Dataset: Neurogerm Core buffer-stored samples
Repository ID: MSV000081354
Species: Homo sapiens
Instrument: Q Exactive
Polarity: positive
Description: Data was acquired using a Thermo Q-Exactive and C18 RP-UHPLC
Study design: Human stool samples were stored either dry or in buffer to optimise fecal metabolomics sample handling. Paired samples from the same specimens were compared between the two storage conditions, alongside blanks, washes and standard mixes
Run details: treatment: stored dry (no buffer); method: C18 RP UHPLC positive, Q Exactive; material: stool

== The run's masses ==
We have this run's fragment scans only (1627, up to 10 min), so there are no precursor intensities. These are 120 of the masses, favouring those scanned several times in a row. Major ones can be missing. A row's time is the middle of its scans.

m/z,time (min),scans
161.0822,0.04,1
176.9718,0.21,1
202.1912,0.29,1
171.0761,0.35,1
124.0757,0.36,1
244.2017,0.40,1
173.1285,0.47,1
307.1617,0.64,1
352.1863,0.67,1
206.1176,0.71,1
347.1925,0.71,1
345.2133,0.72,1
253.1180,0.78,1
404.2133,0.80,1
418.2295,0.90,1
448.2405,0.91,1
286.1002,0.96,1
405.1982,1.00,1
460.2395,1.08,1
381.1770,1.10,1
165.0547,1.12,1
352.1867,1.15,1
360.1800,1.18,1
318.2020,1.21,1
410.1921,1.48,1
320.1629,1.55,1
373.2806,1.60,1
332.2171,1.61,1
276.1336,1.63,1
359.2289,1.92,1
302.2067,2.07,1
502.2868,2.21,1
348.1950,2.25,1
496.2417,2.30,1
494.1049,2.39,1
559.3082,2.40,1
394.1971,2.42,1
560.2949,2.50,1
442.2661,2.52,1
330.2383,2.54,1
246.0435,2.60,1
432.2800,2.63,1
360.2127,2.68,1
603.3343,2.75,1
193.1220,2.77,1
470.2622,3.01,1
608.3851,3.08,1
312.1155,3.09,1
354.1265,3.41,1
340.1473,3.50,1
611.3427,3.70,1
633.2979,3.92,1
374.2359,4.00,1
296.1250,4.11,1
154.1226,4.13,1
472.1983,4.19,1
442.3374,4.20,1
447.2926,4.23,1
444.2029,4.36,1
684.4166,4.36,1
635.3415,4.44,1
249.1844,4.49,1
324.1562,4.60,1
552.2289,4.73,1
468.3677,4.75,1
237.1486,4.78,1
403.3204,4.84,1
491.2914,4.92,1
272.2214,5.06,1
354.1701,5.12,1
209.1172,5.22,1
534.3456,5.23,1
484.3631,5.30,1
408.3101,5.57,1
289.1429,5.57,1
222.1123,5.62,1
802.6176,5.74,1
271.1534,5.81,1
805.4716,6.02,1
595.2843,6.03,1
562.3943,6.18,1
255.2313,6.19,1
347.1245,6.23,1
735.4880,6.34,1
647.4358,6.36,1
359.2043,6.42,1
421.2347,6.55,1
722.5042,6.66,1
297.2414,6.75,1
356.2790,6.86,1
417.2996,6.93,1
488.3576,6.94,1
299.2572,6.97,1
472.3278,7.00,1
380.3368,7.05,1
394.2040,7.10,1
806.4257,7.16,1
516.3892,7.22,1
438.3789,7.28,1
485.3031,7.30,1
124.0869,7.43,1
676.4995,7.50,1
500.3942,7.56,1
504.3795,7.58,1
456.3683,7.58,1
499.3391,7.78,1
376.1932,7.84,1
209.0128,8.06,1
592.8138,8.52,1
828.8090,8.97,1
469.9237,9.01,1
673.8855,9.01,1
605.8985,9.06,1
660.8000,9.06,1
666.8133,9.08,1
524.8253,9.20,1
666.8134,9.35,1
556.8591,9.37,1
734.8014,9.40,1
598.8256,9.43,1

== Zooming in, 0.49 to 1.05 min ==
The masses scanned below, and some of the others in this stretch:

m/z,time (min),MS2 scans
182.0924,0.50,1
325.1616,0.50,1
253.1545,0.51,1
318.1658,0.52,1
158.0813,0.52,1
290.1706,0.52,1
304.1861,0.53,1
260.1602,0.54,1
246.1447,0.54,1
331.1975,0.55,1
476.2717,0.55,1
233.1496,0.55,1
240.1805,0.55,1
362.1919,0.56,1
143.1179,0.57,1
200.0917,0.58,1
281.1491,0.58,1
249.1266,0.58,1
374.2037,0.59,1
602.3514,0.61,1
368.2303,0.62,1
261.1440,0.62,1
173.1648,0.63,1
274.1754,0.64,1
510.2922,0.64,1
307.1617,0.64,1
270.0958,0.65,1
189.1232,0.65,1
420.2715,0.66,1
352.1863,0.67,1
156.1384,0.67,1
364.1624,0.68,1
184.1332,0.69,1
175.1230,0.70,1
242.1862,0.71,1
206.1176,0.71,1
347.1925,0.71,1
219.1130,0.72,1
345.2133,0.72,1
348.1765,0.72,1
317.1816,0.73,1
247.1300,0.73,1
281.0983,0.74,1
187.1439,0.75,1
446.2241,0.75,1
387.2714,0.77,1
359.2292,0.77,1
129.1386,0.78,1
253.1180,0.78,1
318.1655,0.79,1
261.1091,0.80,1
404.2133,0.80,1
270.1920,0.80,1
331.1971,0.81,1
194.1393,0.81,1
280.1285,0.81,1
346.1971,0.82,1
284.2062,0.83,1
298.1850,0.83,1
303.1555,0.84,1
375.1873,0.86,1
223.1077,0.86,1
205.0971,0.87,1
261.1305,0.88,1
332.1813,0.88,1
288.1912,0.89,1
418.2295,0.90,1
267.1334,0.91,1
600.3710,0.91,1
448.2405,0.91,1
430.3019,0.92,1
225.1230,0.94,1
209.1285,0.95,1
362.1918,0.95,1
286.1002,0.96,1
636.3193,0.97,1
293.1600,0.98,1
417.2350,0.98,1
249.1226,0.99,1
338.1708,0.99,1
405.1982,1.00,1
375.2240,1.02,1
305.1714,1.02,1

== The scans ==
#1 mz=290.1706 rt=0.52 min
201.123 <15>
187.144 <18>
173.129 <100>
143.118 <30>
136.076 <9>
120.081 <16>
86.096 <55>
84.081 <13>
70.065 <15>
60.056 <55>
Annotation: Assigned product ions: 187.144 C9H19N2O2+, 173.129 C8H17N2O2+, 143.118 C7H15N2O+, 86.096 C5H12N+. C12H24N3O5+; most likely C12H23N3O5 as [M+H]+. No structure assigned.
Ranked candidates for C12H23N3O5 [M+H]+: Gly-Thr-Ile, CCC(C)C(NC(=O)C(NC(=O)CN)C(C)O)C(=O)O 0.08; Ser-Ala-Ile, CCC(C)C(NC(=O)C(C)NC(=O)C(N)CO)C(=O)O 0.04; Gly-Ile-Thr, CCC(C)C(NC(=O)CN)C(=O)NC(C(=O)O)C(C)O 0.04; other 0.84

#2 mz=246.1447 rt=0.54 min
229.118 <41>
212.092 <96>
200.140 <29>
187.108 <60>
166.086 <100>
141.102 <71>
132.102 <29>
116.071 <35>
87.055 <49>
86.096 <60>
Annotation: Assigned product ions: 166.086 C9H12NO2+, 141.102 C7H13N2O+, 86.096 C5H12N+. C10H20N3O4+; most likely C10H19N3O4 as [M+H]+. No structure assigned. Likely class: Carboxylic acids and derivatives.
Ranked candidates for C10H19N3O4 [M+H]+: Asparaginyl-Isoleucine, CCC(C)C(NC(=O)C(N)CC(N)=O)C(=O)O 0.18; Asn-Leu, CC(C)CC(NC(=O)C(N)CC(N)=O)C(=O)O 0.04; other 0.78

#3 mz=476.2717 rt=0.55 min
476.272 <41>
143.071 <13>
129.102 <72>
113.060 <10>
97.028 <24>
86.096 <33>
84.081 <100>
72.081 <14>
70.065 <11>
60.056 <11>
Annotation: By mass alone: 129.102 C6H13N2O+, 97.028 C5H5O2+, 86.096 C5H12N+, 84.081 C5H10N+, 72.081 C4H10N+. Ranked ion formulas (unconfirmed): C20H38N5O8+ 0.29. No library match.

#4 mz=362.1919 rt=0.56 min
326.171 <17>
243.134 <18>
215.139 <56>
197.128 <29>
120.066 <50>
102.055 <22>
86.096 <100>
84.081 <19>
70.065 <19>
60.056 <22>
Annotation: Assigned product ions: 215.139 C10H19N2O3+, 86.096 C5H12N+. C15H28N3O7+; most likely C15H27N3O7 as [M+H]+. No structure assigned. Likely class: Polypeptides.
Ranked candidates for C15H27N3O7 [M+H]+: Ile-Glu-Thr, CCC(C)C(N)C(=O)NC(CCC(=O)O)C(=O)NC(C(=O)O)C(C)O 0.25; Leu-Glu-Thr, CC(C)CC(N)C(=O)NC(CCC(=O)O)C(=O)NC(C(=O)O)C(C)O 0.05; other 0.70

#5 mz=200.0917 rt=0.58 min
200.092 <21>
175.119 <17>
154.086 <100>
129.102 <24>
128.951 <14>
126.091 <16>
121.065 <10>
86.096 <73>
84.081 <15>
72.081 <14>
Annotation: Ion formula C9H14NO4+; adduct and structure open.

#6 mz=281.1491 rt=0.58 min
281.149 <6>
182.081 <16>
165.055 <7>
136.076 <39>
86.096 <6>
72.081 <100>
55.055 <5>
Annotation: Assigned ions: 136.076 C8H10NO+, 72.081 C4H10N+. Putatively Val-Tyr (C14H20N2O4, [M+H]+): CC(C)C(N)C(=O)NC(Cc1ccc(O)cc1)C(=O)O. Class: Organic acids and derivatives / Carboxylic acids and derivatives.

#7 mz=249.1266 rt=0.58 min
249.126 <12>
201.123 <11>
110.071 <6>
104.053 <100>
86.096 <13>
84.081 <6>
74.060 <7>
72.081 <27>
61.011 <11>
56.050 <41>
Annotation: Peaks explained: 104.053 C4H10NS+, 56.050 C3H6N+. C10H20N2O3S, seen as [M+H]+. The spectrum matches met-val, CC(C)C(NC(=O)C(N)CCSC)C(=O)O (MSI level 2). Belongs to Organic acids and derivatives > Carboxylic acids and derivatives.

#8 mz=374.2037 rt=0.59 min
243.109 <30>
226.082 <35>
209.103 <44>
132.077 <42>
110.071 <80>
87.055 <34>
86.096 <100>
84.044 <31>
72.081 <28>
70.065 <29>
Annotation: Fragments: 226.082 C9H12N3O4+, 209.103 C9H13N4O2+, 132.077 C4H10N3O2+, 110.071 C5H8N3+, 87.055 C3H7N2O+, 86.096 C5H12N+. C15H28N5O6+; most likely C15H27N5O6 as [M+H]+. No structure assigned. Likely class: Polypeptides.
Ranked candidates for C15H27N5O6 [M+H]+: Asn-Gln-Ile, CCC(C)C(NC(=O)C(CCC(N)=O)NC(=O)C(N)CC(N)=O)C(=O)O 0.09; Asn-Gln-Leu, CC(C)CC(NC(=O)C(CCC(N)=O)NC(=O)C(N)CC(N)=O)C(=O)O 0.07; other 0.84

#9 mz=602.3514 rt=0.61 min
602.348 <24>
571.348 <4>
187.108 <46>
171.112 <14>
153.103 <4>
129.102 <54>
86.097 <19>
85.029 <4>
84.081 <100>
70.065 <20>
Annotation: By mass alone: 129.102 C6H13N2O+, 86.097 C5H12N+, 84.081 C5H10N+, 70.065 C4H8N+. Ranked ion formulas (unconfirmed): C29H49N5NaO7+ 0.12. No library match.

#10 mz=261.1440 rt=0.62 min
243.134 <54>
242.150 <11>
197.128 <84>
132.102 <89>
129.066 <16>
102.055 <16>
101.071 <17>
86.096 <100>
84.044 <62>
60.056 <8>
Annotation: Fragment formulas: 197.128 C10H17N2O2+, 132.102 C6H14NO2+, 86.096 C5H12N+. C11H21N2O5+; most likely C11H20N2O5 as [M+H]+. No structure assigned. Likely class: Carboxylic acids and derivatives.
Ranked candidates for C11H20N2O5 [M+H]+: glutamylisoleucine, CCC(C)C(NC(=O)C(N)CCC(=O)O)C(=O)O 0.43; Glu-Leu, CC(C)CC(NC(=O)C(N)CCC(=O)O)C(=O)O 0.03; gamma-Glu-Ile, CCC(C)C(NC(=O)CCC(N)C(=O)O)C(=O)O 0.03; other 0.51

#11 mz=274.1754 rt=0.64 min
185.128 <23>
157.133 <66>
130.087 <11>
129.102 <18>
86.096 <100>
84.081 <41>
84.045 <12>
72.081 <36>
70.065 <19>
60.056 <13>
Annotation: Peaks explained: 157.133 C8H17N2O+, 86.096 C5H12N+, 84.081 C5H10N+. C12H24N3O4+; most likely C12H23N3O4 as [M+H]+. No structure assigned. Likely class: Polypeptides.
Ranked candidates for C12H23N3O4 [M+H]+: Ile-Ala-Ala, CCC(C)C(N)C(=O)NC(C)C(=O)NC(C)C(=O)O 0.15; Leu-Ala-Ala, CC(C)CC(N)C(=O)NC(C)C(=O)NC(C)C(=O)O 0.11; other 0.74

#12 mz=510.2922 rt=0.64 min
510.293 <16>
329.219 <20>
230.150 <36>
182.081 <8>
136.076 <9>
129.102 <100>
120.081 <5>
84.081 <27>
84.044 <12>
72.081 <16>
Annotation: Fragments: 329.219 C15H29N4O4+, 230.150 C10H20N3O3+, 129.102 C6H13N2O+, 84.081 C5H10N+, 84.044 C4H6NO+, 72.081 C4H10N+. C24H40N5O7+; most likely C24H39N5O7 as [M+H]+. No structure assigned. Likely class: Polypeptides.
Ranked candidates for C24H39N5O7 [M+H]+: CC(C)C(N)C(=O)NC(C(=O)NC(CCCCN)C(=O)NC(Cc1ccc(O)cc1)C(=O)O)C(C)O (in silico) 0.07; CC(C)C(NC(=O)C(NC(=O)C(N)CCCCN)C(C)O)C(=O)NC(Cc1ccc(O)cc1)C(=O)O (in silico) 0.04; other 0.89

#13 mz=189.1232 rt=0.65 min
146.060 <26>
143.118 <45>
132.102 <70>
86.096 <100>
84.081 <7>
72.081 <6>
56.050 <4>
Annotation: Fragment formulas: 143.118 C7H15N2O+, 132.102 C6H14NO2+, 86.096 C5H12N+. C8H17N2O3+; most likely C8H16N2O3 as [M+H]+. No structure assigned. Likely class: Carboxylic acids and derivatives.
Ranked candidates for C8H16N2O3 [M+H]+: Gly-Ile, CCC(C)C(NC(=O)CN)C(=O)O 0.15; Gly-Leu, CC(C)CC(NC(=O)CN)C(=O)O 0.12; other 0.73

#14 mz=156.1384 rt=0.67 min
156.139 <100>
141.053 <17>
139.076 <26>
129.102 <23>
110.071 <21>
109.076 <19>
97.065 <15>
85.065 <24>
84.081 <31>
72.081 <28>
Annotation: Neutral losses: C3H9N to 97.065. Peaks explained: 85.065 C5H9O+, 84.081 C5H10N+, 72.081 C4H10N+. Ion formula probably C9H18NO+.

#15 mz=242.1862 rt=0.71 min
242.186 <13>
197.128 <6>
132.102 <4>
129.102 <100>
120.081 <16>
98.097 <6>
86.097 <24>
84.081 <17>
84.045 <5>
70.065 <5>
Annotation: Peaks explained: 129.102 C6H13N2O+, 86.097 C5H12N+, 84.081 C5H10N+. Ion formula C12H24N3O2+; adduct and structure open. Likely class: Carboxylic acids and derivatives.

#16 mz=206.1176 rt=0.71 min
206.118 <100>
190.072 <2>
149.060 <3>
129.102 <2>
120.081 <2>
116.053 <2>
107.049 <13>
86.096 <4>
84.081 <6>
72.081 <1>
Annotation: Assigned product ions: 107.049 C7H7O+, 86.096 C5H12N+, 84.081 C5H10N+. Ion formula C12H16NO2+; adduct and structure open.
Ranked candidates for C12H15NO2 [M+H]+: N-cyclopropyl-3-(4-hydroxyphenyl)propanamide, O=C(CCc1ccc(O)cc1)NC1CC1 0.45; other 0.55

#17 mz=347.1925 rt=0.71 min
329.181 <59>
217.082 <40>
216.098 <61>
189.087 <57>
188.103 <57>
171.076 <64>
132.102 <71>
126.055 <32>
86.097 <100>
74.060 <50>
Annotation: Fragment formulas: 171.076 C7H11N2O3+, 132.102 C6H14NO2+, 86.097 C5H12N+. C14H27N4O6+; most likely C14H26N4O6 as [M+H]+. No structure assigned.
Ranked candidates for C14H26N4O6 [M+H]+: Asn-Thr-Leu, CC(C)CC(NC(=O)C(NC(=O)C(N)CC(N)=O)C(C)O)C(=O)O 0.13; Asn-Thr-Ile, CCC(C)C(NC(=O)C(NC(=O)C(N)CC(N)=O)C(C)O)C(=O)O 0.06; other 0.81

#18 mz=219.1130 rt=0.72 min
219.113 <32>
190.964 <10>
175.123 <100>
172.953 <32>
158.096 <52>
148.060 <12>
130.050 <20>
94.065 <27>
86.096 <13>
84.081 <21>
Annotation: Assigned ions: 175.123 C11H15N2+, 158.096 C11H12N+, 94.065 C6H8N+. Ion formula C12H15N2O2+; adduct and structure open.

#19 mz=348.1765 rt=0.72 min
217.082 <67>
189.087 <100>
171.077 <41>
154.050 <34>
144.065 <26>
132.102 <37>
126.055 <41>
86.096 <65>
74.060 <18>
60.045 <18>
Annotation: Fragment formulas: 217.082 C8H13N2O5+, 189.087 C7H13N2O4+, 86.096 C5H12N+. C14H26N3O7+; most likely C14H25N3O7 as [M+H]+. No structure assigned.

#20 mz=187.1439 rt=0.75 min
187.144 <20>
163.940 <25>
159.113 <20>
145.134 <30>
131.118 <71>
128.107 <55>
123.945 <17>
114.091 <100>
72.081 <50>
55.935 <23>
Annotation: Fragments: 131.118 C6H15N2O+, 128.107 C7H14NO+, 114.091 C6H12NO+. Ion formula C9H19N2O2+; adduct and structure open. Likely class: Carboxylic acids and derivatives.

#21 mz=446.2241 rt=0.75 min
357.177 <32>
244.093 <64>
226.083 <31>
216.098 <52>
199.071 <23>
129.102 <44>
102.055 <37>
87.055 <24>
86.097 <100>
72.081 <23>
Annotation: Peaks explained: 244.093 C9H14N3O5+, 216.098 C8H14N3O4+, 129.102 C6H13N2O+, 86.097 C5H12N+. C18H32N5O8+; most likely C18H31N5O8 as [M+H]+. No structure assigned. Likely class: Polypeptides.

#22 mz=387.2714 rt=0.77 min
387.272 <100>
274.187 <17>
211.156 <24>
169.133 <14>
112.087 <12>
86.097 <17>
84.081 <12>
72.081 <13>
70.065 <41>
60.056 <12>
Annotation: Fragment formulas: 211.156 C10H19N4O+, 70.065 C4H8N+. C17H35N6O4+; most likely C17H34N6O4 as [M+H]+. No structure assigned. Likely class: Polypeptides.
Ranked candidates for C17H34N6O4 [M+H]+: Arg-Val-Ile, CCC(C)C(NC(=O)C(NC(=O)C(N)CCCN=C(N)N)C(C)C)C(=O)O 0.17; Arg-Val-Leu, CC(C)CC(NC(=O)C(NC(=O)C(N)CCCN=C(N)N)C(C)C)C(=O)O 0.09; other 0.74

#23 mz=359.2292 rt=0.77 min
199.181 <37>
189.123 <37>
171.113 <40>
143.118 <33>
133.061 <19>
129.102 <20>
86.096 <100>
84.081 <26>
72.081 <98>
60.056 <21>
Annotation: Fragment formulas: 189.123 C8H17N2O3+, 171.113 C8H15N2O2+, 86.096 C5H12N+, 72.081 C4H10N+. C16H31N4O5+; most likely C16H30N4O5 as [M+H]+. No structure assigned. Likely class: Polypeptides.

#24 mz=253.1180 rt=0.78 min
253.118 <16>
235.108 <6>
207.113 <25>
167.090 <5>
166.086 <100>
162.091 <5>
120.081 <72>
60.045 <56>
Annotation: Peaks explained: 166.086 C9H12NO2+, 120.081 C8H10N+. Ser-phe, C12H16N2O4, [M+H]+, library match (level 2). SMILES NC(CO)C(=O)NC(Cc1ccccc1)C(=O)O No standard was run, so an isomer is possible. (Organic acids and derivatives > Carboxylic acids and derivatives)

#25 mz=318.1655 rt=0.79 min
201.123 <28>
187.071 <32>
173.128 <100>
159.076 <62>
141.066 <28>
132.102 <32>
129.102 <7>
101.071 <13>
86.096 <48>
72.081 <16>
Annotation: Assigned ions: 201.123 C9H17N2O3+, 187.071 C7H11N2O4+, 173.128 C8H17N2O2+, 159.076 C6H11N2O3+, 132.102 C6H14NO2+, 86.096 C5H12N+. C13H24N3O6+; most likely C13H23N3O6 as [M+H]+. No structure assigned.

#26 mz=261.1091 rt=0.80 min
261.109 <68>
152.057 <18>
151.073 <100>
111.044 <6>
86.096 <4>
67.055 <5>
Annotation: Peaks explained: 152.057 C5H6N5O+, 111.044 C6H7O2+, 67.055 C5H7+. Ion formula probably C11H13N6O2+.

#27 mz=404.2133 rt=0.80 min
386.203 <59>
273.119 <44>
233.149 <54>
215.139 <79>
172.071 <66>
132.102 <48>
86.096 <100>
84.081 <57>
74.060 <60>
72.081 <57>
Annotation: Neutral losses: H2O to 386.203. Ion formula probably C16H30N5O7+. This ion alone may not settle the call.

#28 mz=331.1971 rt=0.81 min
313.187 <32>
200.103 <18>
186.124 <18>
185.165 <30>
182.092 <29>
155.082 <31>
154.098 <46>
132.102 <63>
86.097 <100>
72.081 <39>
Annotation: C14H27N4O5+; most likely C14H26N4O5 as [M+H]+. No structure assigned.

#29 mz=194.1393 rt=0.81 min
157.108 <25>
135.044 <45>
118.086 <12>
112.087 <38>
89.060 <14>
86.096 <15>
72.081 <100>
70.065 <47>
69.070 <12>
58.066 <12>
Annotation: By mass alone: 112.087 C5H10N3+, 89.060 C4H9O2+, 86.096 C5H12N+, 72.081 C4H10N+, 58.066 C3H8N+. No formula scored well. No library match.

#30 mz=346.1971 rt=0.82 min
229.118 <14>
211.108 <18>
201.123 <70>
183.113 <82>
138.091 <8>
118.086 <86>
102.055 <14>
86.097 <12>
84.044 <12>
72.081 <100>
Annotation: Fragments: 201.123 C9H17N2O3+, 183.113 C9H15N2O2+, 118.086 C5H12NO2+, 72.081 C4H10N+. Tentatively Glu-Val-Val, CC(C)C(NC(=O)C(NC(=O)C(N)CCC(=O)O)C(C)C)C(=O)O or a related isomer (C15H27N3O6, [M+H]+). Likely class: Polypeptides.

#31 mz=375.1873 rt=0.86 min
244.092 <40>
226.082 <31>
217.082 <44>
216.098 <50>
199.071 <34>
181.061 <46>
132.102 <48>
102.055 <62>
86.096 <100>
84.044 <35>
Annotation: Fragment formulas: 216.098 C8H14N3O4+, 102.055 C4H8NO2+, 86.096 C5H12N+. C15H27N4O7+; most likely C15H26N4O7 as [M+H]+. No structure assigned.
Ranked candidates for C15H26N4O7 [M+H]+: Asn-Glu-Ile, CCC(C)C(NC(=O)C(CCC(=O)O)NC(=O)C(N)CC(N)=O)C(=O)O 0.09; Asn-Glu-Leu, CC(C)CC(NC(=O)C(CCC(=O)O)NC(=O)C(N)CC(N)=O)C(=O)O 0.06; other 0.85

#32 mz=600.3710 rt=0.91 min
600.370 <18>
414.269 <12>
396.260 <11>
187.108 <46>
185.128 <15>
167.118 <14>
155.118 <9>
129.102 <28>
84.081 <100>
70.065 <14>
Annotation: Assigned product ions: 187.108 C8H15N2O3+, 185.128 C9H17N2O2+, 167.118 C9H15N2O+, 129.102 C6H13N2O+, 84.081 C5H10N+, 70.065 C4H8N+. C27H50N7O8+; most likely C27H49N7O8 as [M+H]+. No structure assigned. Likely class: Carboxylic acids and derivatives.

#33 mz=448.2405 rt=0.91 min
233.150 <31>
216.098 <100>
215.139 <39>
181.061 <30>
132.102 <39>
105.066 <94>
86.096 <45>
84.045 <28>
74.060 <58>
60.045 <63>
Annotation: Assigned product ions: 216.098 C8H14N3O4+, 105.066 C3H9N2O2+, 74.060 C3H8NO+, 60.045 C2H6NO+. C18H34N5O8+; most likely C18H33N5O8 as [M+H]+. No structure assigned.

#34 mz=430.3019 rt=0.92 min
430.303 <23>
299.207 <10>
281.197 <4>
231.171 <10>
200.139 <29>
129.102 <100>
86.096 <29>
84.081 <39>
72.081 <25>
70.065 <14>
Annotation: Fragment formulas: 129.102 C6H13N2O+, 84.081 C5H10N+. C20H40N5O5+; most likely C20H39N5O5 as [M+H]+. No structure assigned.

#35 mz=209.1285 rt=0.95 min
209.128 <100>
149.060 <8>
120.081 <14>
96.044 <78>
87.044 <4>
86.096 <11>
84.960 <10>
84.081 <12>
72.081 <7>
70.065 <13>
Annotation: Peaks explained: 149.060 C9H9O2+, 120.081 C8H10N+, 96.044 C5H6NO+, 86.096 C5H12N+, 84.081 C5H10N+, 70.065 C4H8N+. Ion formula probably C11H17N2O2+.

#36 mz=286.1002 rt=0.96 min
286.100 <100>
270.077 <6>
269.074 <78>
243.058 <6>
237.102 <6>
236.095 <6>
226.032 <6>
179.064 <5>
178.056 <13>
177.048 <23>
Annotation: Assigned product ions: 269.074 C15H13N2OS+, 243.058 C13H11N2OS+, 237.102 C15H13N2O+, 226.032 C13H8NOS+, 179.064 C9H11N2S+, 177.048 C9H9N2S+. C15H16N3OS+; most likely C15H15N3OS as [M+H]+. No structure assigned.

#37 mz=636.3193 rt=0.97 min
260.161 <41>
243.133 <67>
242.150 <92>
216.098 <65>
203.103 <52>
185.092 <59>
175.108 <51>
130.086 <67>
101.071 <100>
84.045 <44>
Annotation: By mass alone: 130.086 C6H12NO2+, 101.071 C4H9N2O+, 84.045 C4H6NO+. No formula scored well. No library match.

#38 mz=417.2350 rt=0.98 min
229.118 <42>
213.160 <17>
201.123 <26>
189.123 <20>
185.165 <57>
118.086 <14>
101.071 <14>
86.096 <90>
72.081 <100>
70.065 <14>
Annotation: Assigned ions: 229.118 C10H17N2O4+, 185.165 C10H21N2O+, 86.096 C5H12N+, 72.081 C4H10N+. C18H33N4O7+; most likely C18H32N4O7 as [M+H]+. No structure assigned.

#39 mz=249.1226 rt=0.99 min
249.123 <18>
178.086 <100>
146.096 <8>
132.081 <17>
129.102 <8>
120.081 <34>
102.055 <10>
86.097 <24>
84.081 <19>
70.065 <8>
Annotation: Neutral losses: C5H7NO3 to 120.081. Fragment formulas: 178.086 C10H12NO2+, 120.081 C8H10N+. C13H17N2O3+; most likely C13H16N2O3 as [M+H]+. No structure assigned. Likely class: Carboxylic acids and derivatives.

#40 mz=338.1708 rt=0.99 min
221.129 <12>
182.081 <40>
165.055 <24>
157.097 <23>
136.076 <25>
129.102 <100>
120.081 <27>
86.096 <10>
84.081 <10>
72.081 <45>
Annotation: Fragments: 129.102 C6H13N2O+, 72.081 C4H10N+. C16H24N3O5+; most likely C16H23N3O5 as [M+H]+. No structure assigned.
Ranked candidates for C16H23N3O5 [M+H]+: Gly-Val-Tyr, CC(C)C(NC(=O)CN)C(=O)NC(Cc1ccc(O)cc1)C(=O)O 0.19; Val-Gly-Tyr, CC(C)C(N)C(=O)NCC(=O)NC(Cc1ccc(O)cc1)C(=O)O 0.04; other 0.77

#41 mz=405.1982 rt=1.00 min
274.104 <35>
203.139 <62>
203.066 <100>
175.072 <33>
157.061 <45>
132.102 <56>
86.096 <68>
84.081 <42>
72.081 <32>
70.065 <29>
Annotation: Fragment formulas: 203.139 C9H19N2O3+, 203.066 C7H11N2O5+, 132.102 C6H14NO2+, 86.096 C5H12N+. C16H29N4O8+; most likely C16H28N4O8 as [M+H]+. No structure assigned. Likely class: Polypeptides.

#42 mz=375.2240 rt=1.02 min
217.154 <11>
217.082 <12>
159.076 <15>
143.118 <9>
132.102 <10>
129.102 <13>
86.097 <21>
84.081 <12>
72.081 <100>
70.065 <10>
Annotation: Peaks explained: 159.076 C6H11N2O3+, 86.097 C5H12N+, 72.081 C4H10N+. C16H31N4O6+; most likely C16H30N4O6 as [M+H]+. No structure assigned.

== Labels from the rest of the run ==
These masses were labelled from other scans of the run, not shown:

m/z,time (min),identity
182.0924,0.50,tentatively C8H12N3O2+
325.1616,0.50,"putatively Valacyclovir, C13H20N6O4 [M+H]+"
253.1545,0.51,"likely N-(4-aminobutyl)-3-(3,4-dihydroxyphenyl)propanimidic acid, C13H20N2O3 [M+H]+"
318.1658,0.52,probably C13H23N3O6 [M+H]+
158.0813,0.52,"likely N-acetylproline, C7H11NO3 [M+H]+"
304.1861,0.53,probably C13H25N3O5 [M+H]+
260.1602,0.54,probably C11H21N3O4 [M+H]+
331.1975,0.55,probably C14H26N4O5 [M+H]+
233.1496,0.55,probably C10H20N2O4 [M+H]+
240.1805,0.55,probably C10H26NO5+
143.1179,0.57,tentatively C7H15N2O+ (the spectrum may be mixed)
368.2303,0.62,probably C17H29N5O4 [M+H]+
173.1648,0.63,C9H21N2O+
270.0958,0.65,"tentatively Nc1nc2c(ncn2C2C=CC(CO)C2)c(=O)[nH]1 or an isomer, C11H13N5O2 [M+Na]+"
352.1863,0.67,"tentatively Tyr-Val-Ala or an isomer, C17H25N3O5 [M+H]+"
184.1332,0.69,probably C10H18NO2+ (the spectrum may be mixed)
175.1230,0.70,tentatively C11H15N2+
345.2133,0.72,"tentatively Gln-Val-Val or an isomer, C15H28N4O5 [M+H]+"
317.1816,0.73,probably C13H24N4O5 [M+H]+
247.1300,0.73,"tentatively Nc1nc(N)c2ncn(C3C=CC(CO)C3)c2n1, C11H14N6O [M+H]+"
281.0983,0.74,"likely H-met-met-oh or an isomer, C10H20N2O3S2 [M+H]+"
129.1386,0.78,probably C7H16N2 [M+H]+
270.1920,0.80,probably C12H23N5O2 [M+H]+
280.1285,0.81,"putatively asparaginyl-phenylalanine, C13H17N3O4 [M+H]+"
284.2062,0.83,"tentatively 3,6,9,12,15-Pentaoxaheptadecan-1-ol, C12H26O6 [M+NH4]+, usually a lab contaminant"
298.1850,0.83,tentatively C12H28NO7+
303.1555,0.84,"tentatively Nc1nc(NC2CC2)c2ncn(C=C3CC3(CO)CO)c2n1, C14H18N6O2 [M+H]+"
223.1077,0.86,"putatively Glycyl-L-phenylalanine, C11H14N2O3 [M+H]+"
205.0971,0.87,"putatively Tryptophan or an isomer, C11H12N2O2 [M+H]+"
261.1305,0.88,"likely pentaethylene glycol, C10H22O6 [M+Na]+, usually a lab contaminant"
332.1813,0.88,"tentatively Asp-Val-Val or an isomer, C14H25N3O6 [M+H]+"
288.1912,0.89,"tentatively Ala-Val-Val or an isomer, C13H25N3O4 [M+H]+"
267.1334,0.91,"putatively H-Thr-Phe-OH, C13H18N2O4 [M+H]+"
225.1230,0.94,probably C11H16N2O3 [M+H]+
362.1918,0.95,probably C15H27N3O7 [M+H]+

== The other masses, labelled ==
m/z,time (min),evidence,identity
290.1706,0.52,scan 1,probably C12H23N3O5 [M+H]+
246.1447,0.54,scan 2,probably C10H19N3O4 [M+H]+
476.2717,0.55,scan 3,not assigned
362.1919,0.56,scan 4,probably C15H27N3O7 [M+H]+
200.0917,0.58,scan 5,C9H14NO4+
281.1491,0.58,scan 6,"putatively Val-Tyr, C14H20N2O4 [M+H]+"
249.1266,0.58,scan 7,"putatively met-val, C10H20N2O3S [M+H]+"
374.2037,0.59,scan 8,probably C15H27N5O6 [M+H]+
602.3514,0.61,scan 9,not assigned
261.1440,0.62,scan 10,probably C11H20N2O5 [M+H]+
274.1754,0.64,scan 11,probably C12H23N3O4 [M+H]+
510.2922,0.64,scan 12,probably C24H39N5O7 [M+H]+
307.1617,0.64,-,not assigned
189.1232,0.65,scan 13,probably C8H16N2O3 [M+H]+
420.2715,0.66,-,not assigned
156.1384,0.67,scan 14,tentatively C9H18NO+
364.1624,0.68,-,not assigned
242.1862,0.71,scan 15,C12H24N3O2+
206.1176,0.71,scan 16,C12H16NO2+
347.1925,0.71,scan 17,probably C14H26N4O6 [M+H]+
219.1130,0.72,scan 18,C12H15N2O2+
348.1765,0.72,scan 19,probably C14H25N3O7 [M+H]+
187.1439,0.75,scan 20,C9H19N2O2+
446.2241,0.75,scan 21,probably C18H31N5O8 [M+H]+
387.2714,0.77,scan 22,probably C17H34N6O4 [M+H]+
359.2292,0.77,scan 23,probably C16H30N4O5 [M+H]+
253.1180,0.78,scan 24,"putatively Ser-phe, C12H16N2O4 [M+H]+"
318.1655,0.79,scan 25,probably C13H23N3O6 [M+H]+
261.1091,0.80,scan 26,tentatively C11H13N6O2+
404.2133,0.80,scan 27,tentatively C16H30N5O7+
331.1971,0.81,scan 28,probably C14H26N4O5 [M+H]+
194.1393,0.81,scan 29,not assigned
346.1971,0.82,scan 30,"tentatively Glu-Val-Val or an isomer, C15H27N3O6 [M+H]+"
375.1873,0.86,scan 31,probably C15H26N4O7 [M+H]+
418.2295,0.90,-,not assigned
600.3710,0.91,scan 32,probably C27H49N7O8 [M+H]+
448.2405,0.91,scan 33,probably C18H33N5O8 [M+H]+
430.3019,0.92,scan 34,probably C20H39N5O5 [M+H]+
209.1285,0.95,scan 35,tentatively C11H17N2O2+
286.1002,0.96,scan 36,probably C15H15N3OS [M+H]+
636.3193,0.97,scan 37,not assigned
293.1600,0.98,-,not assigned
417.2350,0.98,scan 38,probably C18H32N4O7 [M+H]+
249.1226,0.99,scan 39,probably C13H16N2O3 [M+H]+
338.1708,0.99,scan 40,probably C16H23N3O5 [M+H]+
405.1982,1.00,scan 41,probably C16H28N4O8 [M+H]+
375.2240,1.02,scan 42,probably C16H30N4O6 [M+H]+
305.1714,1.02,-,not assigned